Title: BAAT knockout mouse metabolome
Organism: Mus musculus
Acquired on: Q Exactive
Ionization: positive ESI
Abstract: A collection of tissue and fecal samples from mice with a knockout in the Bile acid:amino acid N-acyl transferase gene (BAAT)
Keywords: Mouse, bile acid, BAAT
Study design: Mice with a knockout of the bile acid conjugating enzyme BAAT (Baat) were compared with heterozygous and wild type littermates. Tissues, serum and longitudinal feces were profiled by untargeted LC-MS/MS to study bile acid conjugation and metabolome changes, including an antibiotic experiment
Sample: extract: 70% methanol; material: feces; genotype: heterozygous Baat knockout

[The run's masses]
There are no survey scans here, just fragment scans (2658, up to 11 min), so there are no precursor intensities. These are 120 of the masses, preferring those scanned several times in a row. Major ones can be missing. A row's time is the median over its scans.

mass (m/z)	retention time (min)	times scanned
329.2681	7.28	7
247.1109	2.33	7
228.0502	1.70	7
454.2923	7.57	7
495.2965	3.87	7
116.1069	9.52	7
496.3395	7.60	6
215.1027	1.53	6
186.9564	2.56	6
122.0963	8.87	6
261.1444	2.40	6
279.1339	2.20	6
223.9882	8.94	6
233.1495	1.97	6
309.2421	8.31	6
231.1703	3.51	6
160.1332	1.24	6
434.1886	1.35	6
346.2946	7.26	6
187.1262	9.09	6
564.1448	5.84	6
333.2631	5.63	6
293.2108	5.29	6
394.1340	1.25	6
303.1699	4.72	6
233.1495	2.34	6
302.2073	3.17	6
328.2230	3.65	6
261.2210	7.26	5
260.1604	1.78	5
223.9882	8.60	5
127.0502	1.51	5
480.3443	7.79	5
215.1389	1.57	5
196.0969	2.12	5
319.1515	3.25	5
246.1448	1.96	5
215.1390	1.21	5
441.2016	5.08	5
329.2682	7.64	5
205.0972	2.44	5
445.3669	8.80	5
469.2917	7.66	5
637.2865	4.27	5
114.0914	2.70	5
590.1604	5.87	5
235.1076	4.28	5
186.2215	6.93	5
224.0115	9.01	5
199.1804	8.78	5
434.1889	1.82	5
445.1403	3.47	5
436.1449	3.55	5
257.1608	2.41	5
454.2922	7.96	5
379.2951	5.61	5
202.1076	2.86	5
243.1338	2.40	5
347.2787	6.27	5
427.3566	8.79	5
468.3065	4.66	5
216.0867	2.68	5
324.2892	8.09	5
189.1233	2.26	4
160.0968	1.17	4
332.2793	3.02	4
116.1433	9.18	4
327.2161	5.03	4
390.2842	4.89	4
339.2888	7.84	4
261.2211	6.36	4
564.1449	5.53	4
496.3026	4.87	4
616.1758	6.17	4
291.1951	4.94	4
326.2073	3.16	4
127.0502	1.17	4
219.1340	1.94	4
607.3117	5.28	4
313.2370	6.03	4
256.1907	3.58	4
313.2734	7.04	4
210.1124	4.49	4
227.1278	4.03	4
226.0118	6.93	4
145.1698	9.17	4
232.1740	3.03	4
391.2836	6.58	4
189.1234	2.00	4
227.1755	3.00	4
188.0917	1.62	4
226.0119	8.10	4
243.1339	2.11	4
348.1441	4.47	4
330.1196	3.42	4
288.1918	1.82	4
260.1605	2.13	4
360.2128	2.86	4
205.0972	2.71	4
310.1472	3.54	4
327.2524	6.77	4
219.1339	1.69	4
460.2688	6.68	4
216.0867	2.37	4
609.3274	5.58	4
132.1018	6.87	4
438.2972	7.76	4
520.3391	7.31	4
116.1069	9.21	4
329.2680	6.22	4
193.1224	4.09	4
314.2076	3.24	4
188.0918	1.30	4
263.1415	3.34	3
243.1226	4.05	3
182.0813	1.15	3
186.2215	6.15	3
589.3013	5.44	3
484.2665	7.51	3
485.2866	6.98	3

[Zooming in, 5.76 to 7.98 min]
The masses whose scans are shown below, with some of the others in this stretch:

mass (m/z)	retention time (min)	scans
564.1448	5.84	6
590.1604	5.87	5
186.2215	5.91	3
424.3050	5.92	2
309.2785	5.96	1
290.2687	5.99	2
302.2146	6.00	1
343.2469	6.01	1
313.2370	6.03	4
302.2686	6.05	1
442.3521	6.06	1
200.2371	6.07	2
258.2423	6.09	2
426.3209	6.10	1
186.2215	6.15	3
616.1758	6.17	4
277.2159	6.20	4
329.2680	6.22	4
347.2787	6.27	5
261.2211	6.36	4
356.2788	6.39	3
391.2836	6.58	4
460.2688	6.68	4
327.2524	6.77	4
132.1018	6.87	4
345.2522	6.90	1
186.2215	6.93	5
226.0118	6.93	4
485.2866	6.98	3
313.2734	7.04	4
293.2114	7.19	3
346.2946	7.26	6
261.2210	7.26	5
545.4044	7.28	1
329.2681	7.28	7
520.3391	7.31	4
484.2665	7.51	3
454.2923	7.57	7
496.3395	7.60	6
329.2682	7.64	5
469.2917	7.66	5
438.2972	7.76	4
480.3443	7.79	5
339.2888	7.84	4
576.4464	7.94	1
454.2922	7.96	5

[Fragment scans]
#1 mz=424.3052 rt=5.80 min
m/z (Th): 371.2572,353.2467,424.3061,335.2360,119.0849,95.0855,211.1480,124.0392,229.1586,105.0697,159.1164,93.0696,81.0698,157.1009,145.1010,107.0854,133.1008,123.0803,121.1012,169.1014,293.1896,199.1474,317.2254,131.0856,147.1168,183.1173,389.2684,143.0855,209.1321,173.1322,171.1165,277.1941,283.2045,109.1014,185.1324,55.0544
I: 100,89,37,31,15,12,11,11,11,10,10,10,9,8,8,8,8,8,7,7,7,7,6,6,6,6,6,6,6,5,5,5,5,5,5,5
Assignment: Tentative: 3-Dehydrocholic acid (C24H38O5, [M+NH4]+), CC(CCC(=O)O)C1CCC2C3C(O)CC4CC(=O)CCC4(C)C3CC(O)C12C, or a close isomer. (Lipids and lipid-like molecules / Steroids and steroid derivatives).
Peak formulas, by exact mass: m/z 424.3061 C24H42NO5+ (precursor); m/z 371.2572 C24H35O3+ (2 H2O + NH3 lost); m/z 353.2467 C24H33O2+; m/z 335.2360 C24H31O+; m/z 211.1480 C16H19+; m/z 199.1474 C15H19+; m/z 185.1324 C14H17+; m/z 183.1173 C14H15+; m/z 173.1322 C13H17+; m/z 171.1165 C13H15+; m/z 169.1014 C13H13+; m/z 159.1164 C12H15+; m/z 157.1009 C12H13+; m/z 147.1168 C11H15+; m/z 145.1010 C11H13+; m/z 143.0855 C11H11+; m/z 133.1008 C10H13+; m/z 131.0856 C10H11+; m/z 123.0803 C8H11O+; m/z 121.1012 C9H13+; m/z 119.0849 C9H11+; m/z 107.0854 C8H11+; m/z 105.0697 C8H9+; m/z 95.0855 C7H11+; m/z 93.0696 C7H9+; m/z 81.0698 C6H9+; m/z 55.0544 C4H7+

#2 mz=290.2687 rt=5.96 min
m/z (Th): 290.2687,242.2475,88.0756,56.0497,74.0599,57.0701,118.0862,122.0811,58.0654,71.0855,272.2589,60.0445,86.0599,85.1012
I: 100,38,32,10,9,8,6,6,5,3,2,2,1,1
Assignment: Composition C16H36NO3+; not identified further. Confidence 0.99. Likely class: Organonitrogen compounds.
Peak formulas, by exact mass: m/z 290.2687 C16H36NO3+ (precursor); m/z 272.2589 C16H34NO2+ (H2O lost); m/z 242.2475 C15H32NO+ (CH4O2 lost); m/z 122.0811 C4H12NO3+; m/z 118.0862 C5H12NO2+; m/z 88.0756 C4H10NO+; m/z 74.0599 C3H8NO+; m/z 71.0855 C5H11+; m/z 60.0445 C2H6NO+; m/z 58.0654 C3H8N+; m/z 57.0701 C4H9+; m/z 56.0497 C3H6N+

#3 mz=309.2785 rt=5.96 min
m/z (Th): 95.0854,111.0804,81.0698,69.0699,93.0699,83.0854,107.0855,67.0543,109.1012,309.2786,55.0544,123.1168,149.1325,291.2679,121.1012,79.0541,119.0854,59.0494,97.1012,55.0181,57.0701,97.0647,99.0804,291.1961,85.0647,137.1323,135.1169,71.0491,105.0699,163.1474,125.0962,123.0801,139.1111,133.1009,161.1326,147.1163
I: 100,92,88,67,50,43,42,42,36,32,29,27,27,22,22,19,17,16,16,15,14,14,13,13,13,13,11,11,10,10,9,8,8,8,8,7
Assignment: Composition C20H37O2+; not identified further. Confidence 1.00.
Peak formulas, by exact mass: m/z 309.2786 C20H37O2+ (precursor); m/z 291.2679 C20H35O+ (H2O lost); m/z 163.1474 C12H19+; m/z 161.1326 C12H17+; m/z 149.1325 C11H17+; m/z 147.1163 C11H15+; m/z 139.1111 C9H15O+; m/z 137.1323 C10H17+; m/z 135.1169 C10H15+; m/z 133.1009 C10H13+; m/z 125.0962 C8H13O+; m/z 123.1168 C9H15+; m/z 123.0801 C8H11O+; m/z 121.1012 C9H13+; m/z 119.0854 C9H11+; m/z 111.0804 C7H11O+; m/z 109.1012 C8H13+; m/z 107.0855 C8H11+; m/z 105.0699 C8H9+; m/z 99.0804 C6H11O+; m/z 97.1012 C7H13+; m/z 97.0647 C6H9O+; m/z 95.0854 C7H11+; m/z 93.0699 C7H9+; m/z 85.0647 C5H9O+; m/z 83.0854 C6H11+; m/z 81.0698 C6H9+; m/z 79.0541 C6H7+; m/z 71.0491 C4H7O+; m/z 69.0699 C5H9+; m/z 67.0543 C5H7+; m/z 59.0494 C3H7O+; m/z 57.0701 C4H9+; m/z 55.0544 C4H7+; m/z 55.0181 C3H3O+

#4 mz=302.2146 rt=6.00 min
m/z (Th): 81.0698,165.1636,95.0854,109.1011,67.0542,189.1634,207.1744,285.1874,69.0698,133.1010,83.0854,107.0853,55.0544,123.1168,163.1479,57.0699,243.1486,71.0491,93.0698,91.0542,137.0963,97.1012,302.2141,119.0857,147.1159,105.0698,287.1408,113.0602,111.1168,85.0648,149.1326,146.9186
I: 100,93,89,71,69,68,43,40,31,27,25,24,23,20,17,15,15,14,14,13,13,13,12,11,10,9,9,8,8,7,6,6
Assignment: Tentative composition C16H32NO2S+. Confidence 0.81.
Peak formulas, by exact mass: m/z 302.2141 C16H32NO2S+ (precursor); m/z 285.1874 C16H29O2S+ (NH3 lost); m/z 207.1744 C14H23O+; m/z 189.1634 C14H21+; m/z 165.1636 C12H21+; m/z 163.1479 C12H19+; m/z 149.1326 C11H17+; m/z 147.1159 C11H15+; m/z 137.0963 C9H13O+; m/z 133.1010 C10H13+; m/z 123.1168 C9H15+; m/z 119.0857 C9H11+; m/z 113.0602 C6H9O2+; m/z 111.1168 C8H15+; m/z 109.1011 C8H13+; m/z 107.0853 C8H11+; m/z 105.0698 C8H9+; m/z 97.1012 C7H13+; m/z 95.0854 C7H11+; m/z 93.0698 C7H9+; m/z 91.0542 C7H7+; m/z 85.0648 C5H9O+; m/z 83.0854 C6H11+; m/z 81.0698 C6H9+; m/z 71.0491 C4H7O+; m/z 69.0698 C5H9+; m/z 67.0542 C5H7+; m/z 57.0699 C4H9+; m/z 55.0544 C4H7+

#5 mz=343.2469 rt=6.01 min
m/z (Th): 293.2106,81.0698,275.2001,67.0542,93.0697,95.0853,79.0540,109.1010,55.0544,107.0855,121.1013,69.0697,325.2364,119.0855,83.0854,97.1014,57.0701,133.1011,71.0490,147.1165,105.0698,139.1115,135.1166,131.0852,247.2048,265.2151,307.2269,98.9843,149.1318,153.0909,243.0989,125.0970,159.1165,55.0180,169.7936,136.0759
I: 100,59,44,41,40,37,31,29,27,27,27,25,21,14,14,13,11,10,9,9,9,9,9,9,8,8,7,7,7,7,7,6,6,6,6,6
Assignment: Likely formula C19H34O5 ([M+H]+, ion C19H35O5+). Confidence 0.91.
Peak formulas, by exact mass: m/z 325.2364 C19H33O4+ (H2O lost); m/z 307.2269 C19H31O3+ (2 H2O lost); m/z 293.2106 C18H29O3+; m/z 275.2001 C18H27O2+; m/z 265.2151 C17H29O2+ (C2H6O3 lost); m/z 247.2048 C17H27O+; m/z 159.1165 C12H15+; m/z 153.0909 C9H13O2+; m/z 149.1318 C11H17+; m/z 147.1165 C11H15+; m/z 139.1115 C9H15O+; m/z 135.1166 C10H15+; m/z 133.1011 C10H13+; m/z 131.0852 C10H11+; m/z 121.1013 C9H13+; m/z 119.0855 C9H11+; m/z 109.1010 C8H13+; m/z 107.0855 C8H11+; m/z 105.0698 C8H9+; m/z 97.1014 C7H13+; m/z 95.0853 C7H11+; m/z 93.0697 C7H9+; m/z 83.0854 C6H11+; m/z 81.0698 C6H9+; m/z 79.0540 C6H7+; m/z 71.0490 C4H7O+; m/z 69.0697 C5H9+; m/z 67.0542 C5H7+; m/z 57.0701 C4H9+; m/z 55.0544 C4H7+; m/z 55.0180 C3H3O+
Chance of each structure for C19H34O5 [M+H]+: 0.09 13-Hydroxy-9-methoxy-10-oxo-11-octadecenoic acid, CCCCCC(O)C=CC(=O)C(CCCCCCCC(=O)O)OC; 0.91 none of these

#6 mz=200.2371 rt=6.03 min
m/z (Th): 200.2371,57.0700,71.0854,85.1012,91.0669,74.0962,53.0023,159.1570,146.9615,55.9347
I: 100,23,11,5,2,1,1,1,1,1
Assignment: Composition C13H30N+; not identified further. Confidence 1.00. Likely class: Organonitrogen compounds.
Peak formulas, by exact mass: m/z 200.2371 C13H30N+ (precursor); m/z 85.1012 C6H13+; m/z 74.0962 C4H12N+; m/z 71.0854 C5H11+; m/z 57.0700 C4H9+

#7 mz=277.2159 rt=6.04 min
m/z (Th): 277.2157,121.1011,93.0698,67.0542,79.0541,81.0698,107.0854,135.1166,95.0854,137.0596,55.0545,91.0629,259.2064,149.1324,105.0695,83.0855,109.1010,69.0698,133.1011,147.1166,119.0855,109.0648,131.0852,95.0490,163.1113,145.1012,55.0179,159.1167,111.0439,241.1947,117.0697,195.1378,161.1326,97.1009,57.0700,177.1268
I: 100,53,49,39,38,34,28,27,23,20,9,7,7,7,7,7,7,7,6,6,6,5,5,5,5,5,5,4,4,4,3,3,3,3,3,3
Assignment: Composition C18H29O2+; not identified further. Confidence 1.00. Likely class: Fatty Acyls.
Peak formulas, by exact mass: m/z 277.2157 C18H29O2+ (precursor); m/z 259.2064 C18H27O+ (H2O lost); m/z 241.1947 C18H25+ (2 H2O lost); m/z 195.1378 C12H19O2+ (C6H10 lost); m/z 177.1268 C12H17O+; m/z 163.1113 C11H15O+; m/z 161.1326 C12H17+; m/z 159.1167 C12H15+; m/z 149.1324 C11H17+; m/z 147.1166 C11H15+; m/z 145.1012 C11H13+; m/z 137.0596 C8H9O2+; m/z 135.1166 C10H15+; m/z 133.1011 C10H13+; m/z 131.0852 C10H11+; m/z 121.1011 C9H13+; m/z 119.0855 C9H11+; m/z 117.0697 C9H9+; m/z 111.0439 C6H7O2+; m/z 109.1010 C8H13+; m/z 109.0648 C7H9O+; m/z 107.0854 C8H11+; m/z 105.0695 C8H9+; m/z 97.1009 C7H13+; m/z 95.0854 C7H11+; m/z 95.0490 C6H7O+; m/z 93.0698 C7H9+; m/z 83.0855 C6H11+; m/z 81.0698 C6H9+; m/z 79.0541 C6H7+; m/z 69.0698 C5H9+; m/z 67.0542 C5H7+; m/z 57.0700 C4H9+; m/z 55.0545 C4H7+; m/z 55.0179 C3H3O+

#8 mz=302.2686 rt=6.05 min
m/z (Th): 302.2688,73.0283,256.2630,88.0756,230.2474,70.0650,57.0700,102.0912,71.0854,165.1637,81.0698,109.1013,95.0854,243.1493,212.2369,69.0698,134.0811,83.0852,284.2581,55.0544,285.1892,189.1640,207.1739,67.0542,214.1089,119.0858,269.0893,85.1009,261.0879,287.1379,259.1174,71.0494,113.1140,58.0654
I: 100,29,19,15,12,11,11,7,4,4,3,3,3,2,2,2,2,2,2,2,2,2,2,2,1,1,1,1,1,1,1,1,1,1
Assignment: Likely formula C17H35NO3 ([M+H]+, ion C17H36NO3+). Confidence 0.74.
Peak formulas, by exact mass: m/z 302.2688 C17H36NO3+ (precursor); m/z 284.2581 C17H34NO2+ (H2O lost); m/z 256.2630 C16H34NO+ (CH2O2 lost); m/z 230.2474 C14H32NO+ (C3H4O2 lost); m/z 212.2369 C14H30N+ (C3H6O3 lost); m/z 207.1739 C14H23O+; m/z 189.1640 C14H21+; m/z 165.1637 C12H21+; m/z 134.0811 C5H12NO3+; m/z 119.0858 C9H11+; m/z 109.1013 C8H13+; m/z 102.0912 C5H12NO+; m/z 95.0854 C7H11+; m/z 88.0756 C4H10NO+; m/z 83.0852 C6H11+; m/z 81.0698 C6H9+; m/z 73.0283 C3H5O2+; m/z 71.0854 C5H11+; m/z 70.0650 C4H8N+; m/z 69.0698 C5H9+; m/z 67.0542 C5H7+; m/z 57.0700 C4H9+; m/z 55.0544 C4H7+

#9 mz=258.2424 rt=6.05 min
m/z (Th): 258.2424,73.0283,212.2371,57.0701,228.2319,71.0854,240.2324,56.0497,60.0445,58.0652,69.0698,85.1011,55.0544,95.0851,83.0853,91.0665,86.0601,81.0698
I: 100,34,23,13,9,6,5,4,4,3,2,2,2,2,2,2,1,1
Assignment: Composition C15H32NO2+; not identified further. Confidence 1.00.
Peak formulas, by exact mass: m/z 258.2424 C15H32NO2+ (precursor); m/z 240.2324 C15H30NO+ (H2O lost); m/z 228.2319 C14H30NO+ (CH2O lost); m/z 212.2371 C14H30N+ (CH2O2 lost); m/z 95.0851 C7H11+; m/z 85.1011 C6H13+; m/z 83.0853 C6H11+; m/z 73.0283 C3H5O2+; m/z 71.0854 C5H11+; m/z 69.0698 C5H9+; m/z 60.0445 C2H6NO+; m/z 58.0652 C3H8N+; m/z 57.0701 C4H9+; m/z 56.0497 C3H6N+; m/z 55.0544 C4H7+

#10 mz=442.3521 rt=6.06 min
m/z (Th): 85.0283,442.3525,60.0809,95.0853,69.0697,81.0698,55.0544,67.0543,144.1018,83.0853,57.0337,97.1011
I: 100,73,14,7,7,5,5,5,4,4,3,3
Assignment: Fragments are those of a acylcarnitine. Mass fits CAR 18:1;O, C25H47NO5, as [M+H]+. Only the carbons, unsaturation and extra oxygens of the chain are known.
Peak formulas, by exact mass: m/z 442.3525 C25H48NO5+ (precursor); m/z 144.1018 C7H14NO2+; m/z 95.0853 C7H11+; m/z 85.0283 C4H5O2+; m/z 81.0698 C6H9+; m/z 69.0697 C5H9+; m/z 67.0543 C5H7+; m/z 60.0809 C3H10N+; m/z 55.0544 C4H7+

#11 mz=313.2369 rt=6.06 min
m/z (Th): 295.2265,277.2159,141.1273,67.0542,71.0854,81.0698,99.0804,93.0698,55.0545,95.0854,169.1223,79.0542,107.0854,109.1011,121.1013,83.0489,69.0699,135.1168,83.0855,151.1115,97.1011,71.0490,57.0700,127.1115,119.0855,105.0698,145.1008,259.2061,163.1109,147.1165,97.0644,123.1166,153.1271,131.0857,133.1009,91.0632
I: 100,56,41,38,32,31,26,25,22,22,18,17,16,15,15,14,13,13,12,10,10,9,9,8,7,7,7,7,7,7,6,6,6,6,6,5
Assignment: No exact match. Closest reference: FA 18:3;O ([M+H]+ 295.2268), shifted by +18.0106 (+H2O). That gives C18H33O4+. Reads as water added: a hydrated form, or a less dehydrated ion of the same compound. Treat the relationship as a lead only.
Peak formulas, by exact mass: m/z 295.2265 C18H31O3+ (H2O lost); m/z 277.2159 C18H29O2+ (2 H2O lost); m/z 169.1223 C10H17O2+; m/z 163.1109 C11H15O+; m/z 153.1271 C10H17O+; m/z 151.1115 C10H15O+; m/z 147.1165 C11H15+; m/z 145.1008 C11H13+; m/z 141.1273 C9H17O+; m/z 135.1168 C10H15+; m/z 133.1009 C10H13+; m/z 131.0857 C10H11+; m/z 127.1115 C8H15O+; m/z 123.1166 C9H15+; m/z 121.1013 C9H13+; m/z 119.0855 C9H11+; m/z 109.1011 C8H13+; m/z 107.0854 C8H11+; m/z 105.0698 C8H9+; m/z 99.0804 C6H11O+; m/z 97.1011 C7H13+; m/z 97.0644 C6H9O+; m/z 95.0854 C7H11+; m/z 93.0698 C7H9+; m/z 83.0855 C6H11+; m/z 83.0489 C5H7O+; m/z 81.0698 C6H9+; m/z 79.0542 C6H7+; m/z 71.0854 C5H11+; m/z 71.0490 C4H7O+; m/z 69.0699 C5H9+; m/z 67.0542 C5H7+; m/z 57.0700 C4H9+; m/z 55.0545 C4H7+

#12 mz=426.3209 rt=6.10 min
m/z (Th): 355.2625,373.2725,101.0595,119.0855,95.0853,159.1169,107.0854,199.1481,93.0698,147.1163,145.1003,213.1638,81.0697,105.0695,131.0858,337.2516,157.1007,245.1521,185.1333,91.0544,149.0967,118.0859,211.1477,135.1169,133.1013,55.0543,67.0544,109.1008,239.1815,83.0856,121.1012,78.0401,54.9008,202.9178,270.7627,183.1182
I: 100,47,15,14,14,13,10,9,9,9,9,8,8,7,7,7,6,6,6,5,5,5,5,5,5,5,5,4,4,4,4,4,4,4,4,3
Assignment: Composition C24H44NO5+; not identified further. Confidence 1.00. Likely class: Steroids and steroid derivatives.
Peak formulas, by exact mass: m/z 373.2725 C24H37O3+ (2 H2O + NH3 lost); m/z 355.2625 C24H35O2+; m/z 337.2516 C24H33O+; m/z 213.1638 C16H21+; m/z 211.1477 C16H19+; m/z 199.1481 C15H19+; m/z 159.1169 C12H15+; m/z 157.1007 C12H13+; m/z 149.0967 C10H13O+; m/z 147.1163 C11H15+; m/z 145.1003 C11H13+; m/z 135.1169 C10H15+; m/z 133.1013 C10H13+; m/z 131.0858 C10H11+; m/z 121.1012 C9H13+; m/z 119.0855 C9H11+; m/z 109.1008 C8H13+; m/z 107.0854 C8H11+; m/z 105.0695 C8H9+; m/z 101.0595 C5H9O2+; m/z 95.0853 C7H11+; m/z 93.0698 C7H9+; m/z 91.0544 C7H7+; m/z 83.0856 C6H11+; m/z 81.0697 C6H9+; m/z 67.0544 C5H7+; m/z 55.0543 C4H7+

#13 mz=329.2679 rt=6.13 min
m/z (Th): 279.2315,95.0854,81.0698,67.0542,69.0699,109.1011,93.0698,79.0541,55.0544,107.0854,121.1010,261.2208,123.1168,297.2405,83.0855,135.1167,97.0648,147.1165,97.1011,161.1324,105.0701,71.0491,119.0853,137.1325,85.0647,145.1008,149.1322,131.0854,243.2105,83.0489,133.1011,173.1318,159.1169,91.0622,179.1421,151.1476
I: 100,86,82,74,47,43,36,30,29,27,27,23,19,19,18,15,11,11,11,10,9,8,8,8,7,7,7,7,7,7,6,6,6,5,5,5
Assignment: Likely formula C19H36O4 ([M+H]+, ion C19H37O4+). Confidence 0.87.
Peak formulas, by exact mass: m/z 279.2315 C18H31O2+; m/z 261.2208 C18H29O+; m/z 243.2105 C18H27+; m/z 179.1421 C12H19O+; m/z 173.1318 C13H17+; m/z 161.1324 C12H17+; m/z 159.1169 C12H15+; m/z 151.1476 C11H19+; m/z 149.1322 C11H17+; m/z 147.1165 C11H15+; m/z 145.1008 C11H13+; m/z 137.1325 C10H17+; m/z 135.1167 C10H15+; m/z 133.1011 C10H13+; m/z 131.0854 C10H11+; m/z 123.1168 C9H15+; m/z 121.1010 C9H13+; m/z 119.0853 C9H11+; m/z 109.1011 C8H13+; m/z 107.0854 C8H11+; m/z 105.0701 C8H9+; m/z 97.1011 C7H13+; m/z 97.0648 C6H9O+; m/z 95.0854 C7H11+; m/z 93.0698 C7H9+; m/z 85.0647 C5H9O+; m/z 83.0855 C6H11+; m/z 83.0489 C5H7O+; m/z 81.0698 C6H9+; m/z 79.0541 C6H7+; m/z 71.0491 C4H7O+; m/z 69.0699 C5H9+; m/z 67.0542 C5H7+; m/z 55.0544 C4H7+

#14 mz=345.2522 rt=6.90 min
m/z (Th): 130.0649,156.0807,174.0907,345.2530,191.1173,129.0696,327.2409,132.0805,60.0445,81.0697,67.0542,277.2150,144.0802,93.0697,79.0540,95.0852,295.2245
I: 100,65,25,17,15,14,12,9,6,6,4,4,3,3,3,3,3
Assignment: Likely formula C21H32N2O2 ([M+H]+, ion C21H33N2O2+). Confidence 0.97. Likely class: Indoles and derivatives.
Peak formulas, by exact mass: m/z 345.2530 C21H33N2O2+ (precursor); m/z 277.2150 C18H29O2+ (C3H4N2 lost); m/z 191.1173 C11H15N2O+; m/z 174.0907 C11H12NO+; m/z 156.0807 C11H10N+; m/z 132.0805 C9H10N+; m/z 130.0649 C9H8N+; m/z 129.0696 C10H9+; m/z 81.0697 C6H9+; m/z 67.0542 C5H7+; m/z 60.0445 C2H6NO+
Chance of each structure for C21H32N2O2 [M+H]+: 0.21 CCCCCCCCCC(=O)NC(CO)Cc1c[nH]c2ccccc12 (in silico); 0.79 none of these

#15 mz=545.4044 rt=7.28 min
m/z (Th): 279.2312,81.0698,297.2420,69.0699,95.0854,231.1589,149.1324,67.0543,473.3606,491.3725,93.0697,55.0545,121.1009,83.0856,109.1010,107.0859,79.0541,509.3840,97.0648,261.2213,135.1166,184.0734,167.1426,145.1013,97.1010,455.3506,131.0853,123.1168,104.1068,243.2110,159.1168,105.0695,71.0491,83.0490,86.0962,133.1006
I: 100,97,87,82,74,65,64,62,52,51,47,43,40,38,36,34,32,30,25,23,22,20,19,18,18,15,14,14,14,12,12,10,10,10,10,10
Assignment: Likely formula C30H56O8 ([M+H]+, ion C30H57O8+). Confidence 0.97. Likely class: Fatty Acyls.
Peak formulas, by exact mass: m/z 509.3840 C30H53O6+ (2 H2O lost); m/z 491.3725 C30H51O5+ (3 H2O lost); m/z 473.3606 C30H49O4+; m/z 455.3506 C30H47O3+; m/z 297.2420 C18H33O3+; m/z 279.2312 C18H31O2+; m/z 261.2213 C18H29O+; m/z 243.2110 C18H27+; m/z 231.1589 C12H23O4+; m/z 167.1426 C11H19O+; m/z 159.1168 C12H15+; m/z 149.1324 C11H17+; m/z 145.1013 C11H13+; m/z 135.1166 C10H15+; m/z 133.1006 C10H13+; m/z 131.0853 C10H11+; m/z 123.1168 C9H15+; m/z 121.1009 C9H13+; m/z 109.1010 C8H13+; m/z 107.0859 C8H11+; m/z 105.0695 C8H9+; m/z 97.1010 C7H13+; m/z 97.0648 C6H9O+; m/z 95.0854 C7H11+; m/z 93.0697 C7H9+; m/z 83.0856 C6H11+; m/z 83.0490 C5H7O+; m/z 81.0698 C6H9+; m/z 79.0541 C6H7+; m/z 71.0491 C4H7O+; m/z 69.0699 C5H9+; m/z 67.0543 C5H7+; m/z 55.0545 C4H7+

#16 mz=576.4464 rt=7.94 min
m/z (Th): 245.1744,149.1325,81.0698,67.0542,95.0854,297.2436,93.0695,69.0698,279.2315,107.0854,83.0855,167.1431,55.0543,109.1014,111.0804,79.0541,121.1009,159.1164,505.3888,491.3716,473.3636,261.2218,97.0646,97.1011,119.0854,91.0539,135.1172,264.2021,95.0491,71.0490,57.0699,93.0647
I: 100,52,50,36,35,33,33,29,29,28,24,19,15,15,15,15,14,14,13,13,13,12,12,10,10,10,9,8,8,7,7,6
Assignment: Composition C31H62NO8+; not identified further. Confidence 0.99.
Peak formulas, by exact mass: m/z 505.3888 C31H53O5+; m/z 491.3716 C30H51O5+; m/z 473.3636 C30H49O4+; m/z 297.2436 C21H31N+•; m/z 279.2315 C18H31O2+; m/z 261.2218 C18H29O+; m/z 245.1744 C13H25O4+; m/z 167.1431 C11H19O+; m/z 159.1164 C12H15+; m/z 149.1325 C11H17+; m/z 135.1172 C10H15+; m/z 121.1009 C9H13+; m/z 119.0854 C9H11+; m/z 111.0804 C7H11O+; m/z 109.1014 C8H13+; m/z 107.0854 C8H11+; m/z 97.1011 C7H13+; m/z 97.0646 C6H9O+; m/z 95.0854 C7H11+; m/z 95.0491 C6H7O+; m/z 93.0695 C7H9+; m/z 91.0539 C7H7+; m/z 83.0855 C6H11+; m/z 81.0698 C6H9+; m/z 79.0541 C6H7+; m/z 71.0490 C4H7O+; m/z 69.0698 C5H9+; m/z 67.0542 C5H7+; m/z 57.0699 C4H9+; m/z 55.0543 C4H7+

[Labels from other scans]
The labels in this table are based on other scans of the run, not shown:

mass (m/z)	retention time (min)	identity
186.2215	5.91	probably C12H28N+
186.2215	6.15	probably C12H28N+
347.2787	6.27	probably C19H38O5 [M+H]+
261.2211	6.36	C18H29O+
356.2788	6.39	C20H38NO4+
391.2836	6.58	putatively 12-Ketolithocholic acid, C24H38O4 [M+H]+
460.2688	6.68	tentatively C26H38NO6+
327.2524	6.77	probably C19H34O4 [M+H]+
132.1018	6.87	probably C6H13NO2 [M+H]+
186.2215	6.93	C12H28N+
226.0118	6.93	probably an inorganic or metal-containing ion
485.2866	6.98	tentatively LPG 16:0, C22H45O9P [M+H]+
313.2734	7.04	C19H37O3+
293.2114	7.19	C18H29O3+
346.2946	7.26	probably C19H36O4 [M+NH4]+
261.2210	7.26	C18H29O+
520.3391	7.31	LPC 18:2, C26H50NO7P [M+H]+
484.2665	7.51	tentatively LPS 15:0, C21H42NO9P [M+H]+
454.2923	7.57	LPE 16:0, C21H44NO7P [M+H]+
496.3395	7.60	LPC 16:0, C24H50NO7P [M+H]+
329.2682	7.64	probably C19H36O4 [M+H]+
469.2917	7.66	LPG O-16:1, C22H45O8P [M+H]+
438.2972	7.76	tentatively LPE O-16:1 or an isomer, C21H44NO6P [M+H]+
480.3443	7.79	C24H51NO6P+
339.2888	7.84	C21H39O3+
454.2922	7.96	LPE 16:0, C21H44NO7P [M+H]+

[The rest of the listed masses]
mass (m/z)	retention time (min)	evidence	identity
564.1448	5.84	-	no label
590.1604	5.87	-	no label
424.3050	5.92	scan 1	tentatively 3-Dehydrocholic acid or an isomer, C24H38O5 [M+NH4]+
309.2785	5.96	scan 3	C20H37O2+
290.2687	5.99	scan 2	C16H36NO3+
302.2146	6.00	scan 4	tentatively C16H32NO2S+
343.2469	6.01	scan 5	probably C19H34O5 [M+H]+
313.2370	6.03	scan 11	C18H33O4+
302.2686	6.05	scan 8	probably C17H35NO3 [M+H]+
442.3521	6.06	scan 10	CAR 18:1;O, C25H47NO5 [M+H]+
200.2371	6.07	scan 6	C13H30N+
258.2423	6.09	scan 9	C15H32NO2+
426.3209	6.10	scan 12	C24H44NO5+
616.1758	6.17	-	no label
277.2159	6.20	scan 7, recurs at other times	C18H29O2+ (perhaps background, or a peak's tail)
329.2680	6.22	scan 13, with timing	probably [M+H-H2O]+ of the molecule that gives 347.2787 (C19H38O5)
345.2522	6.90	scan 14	probably C21H32N2O2 [M+H]+
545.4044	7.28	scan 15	probably C30H56O8 [M+H]+
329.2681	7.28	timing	probably [M+H]+ of the molecule that gives 346.2946 (C19H36O4)
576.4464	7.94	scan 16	C31H62NO8+

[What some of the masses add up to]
- At 6.27 min, 2 masses probably come from one molecule, C19H38O5: 347.2787 [M+H]+ and 329.2680 [M+H-H2O]+.
- At 7.26 min, 2 masses probably come from one molecule, C19H36O4: 346.2946 [M+NH4]+ and 329.2681 [M+H]+.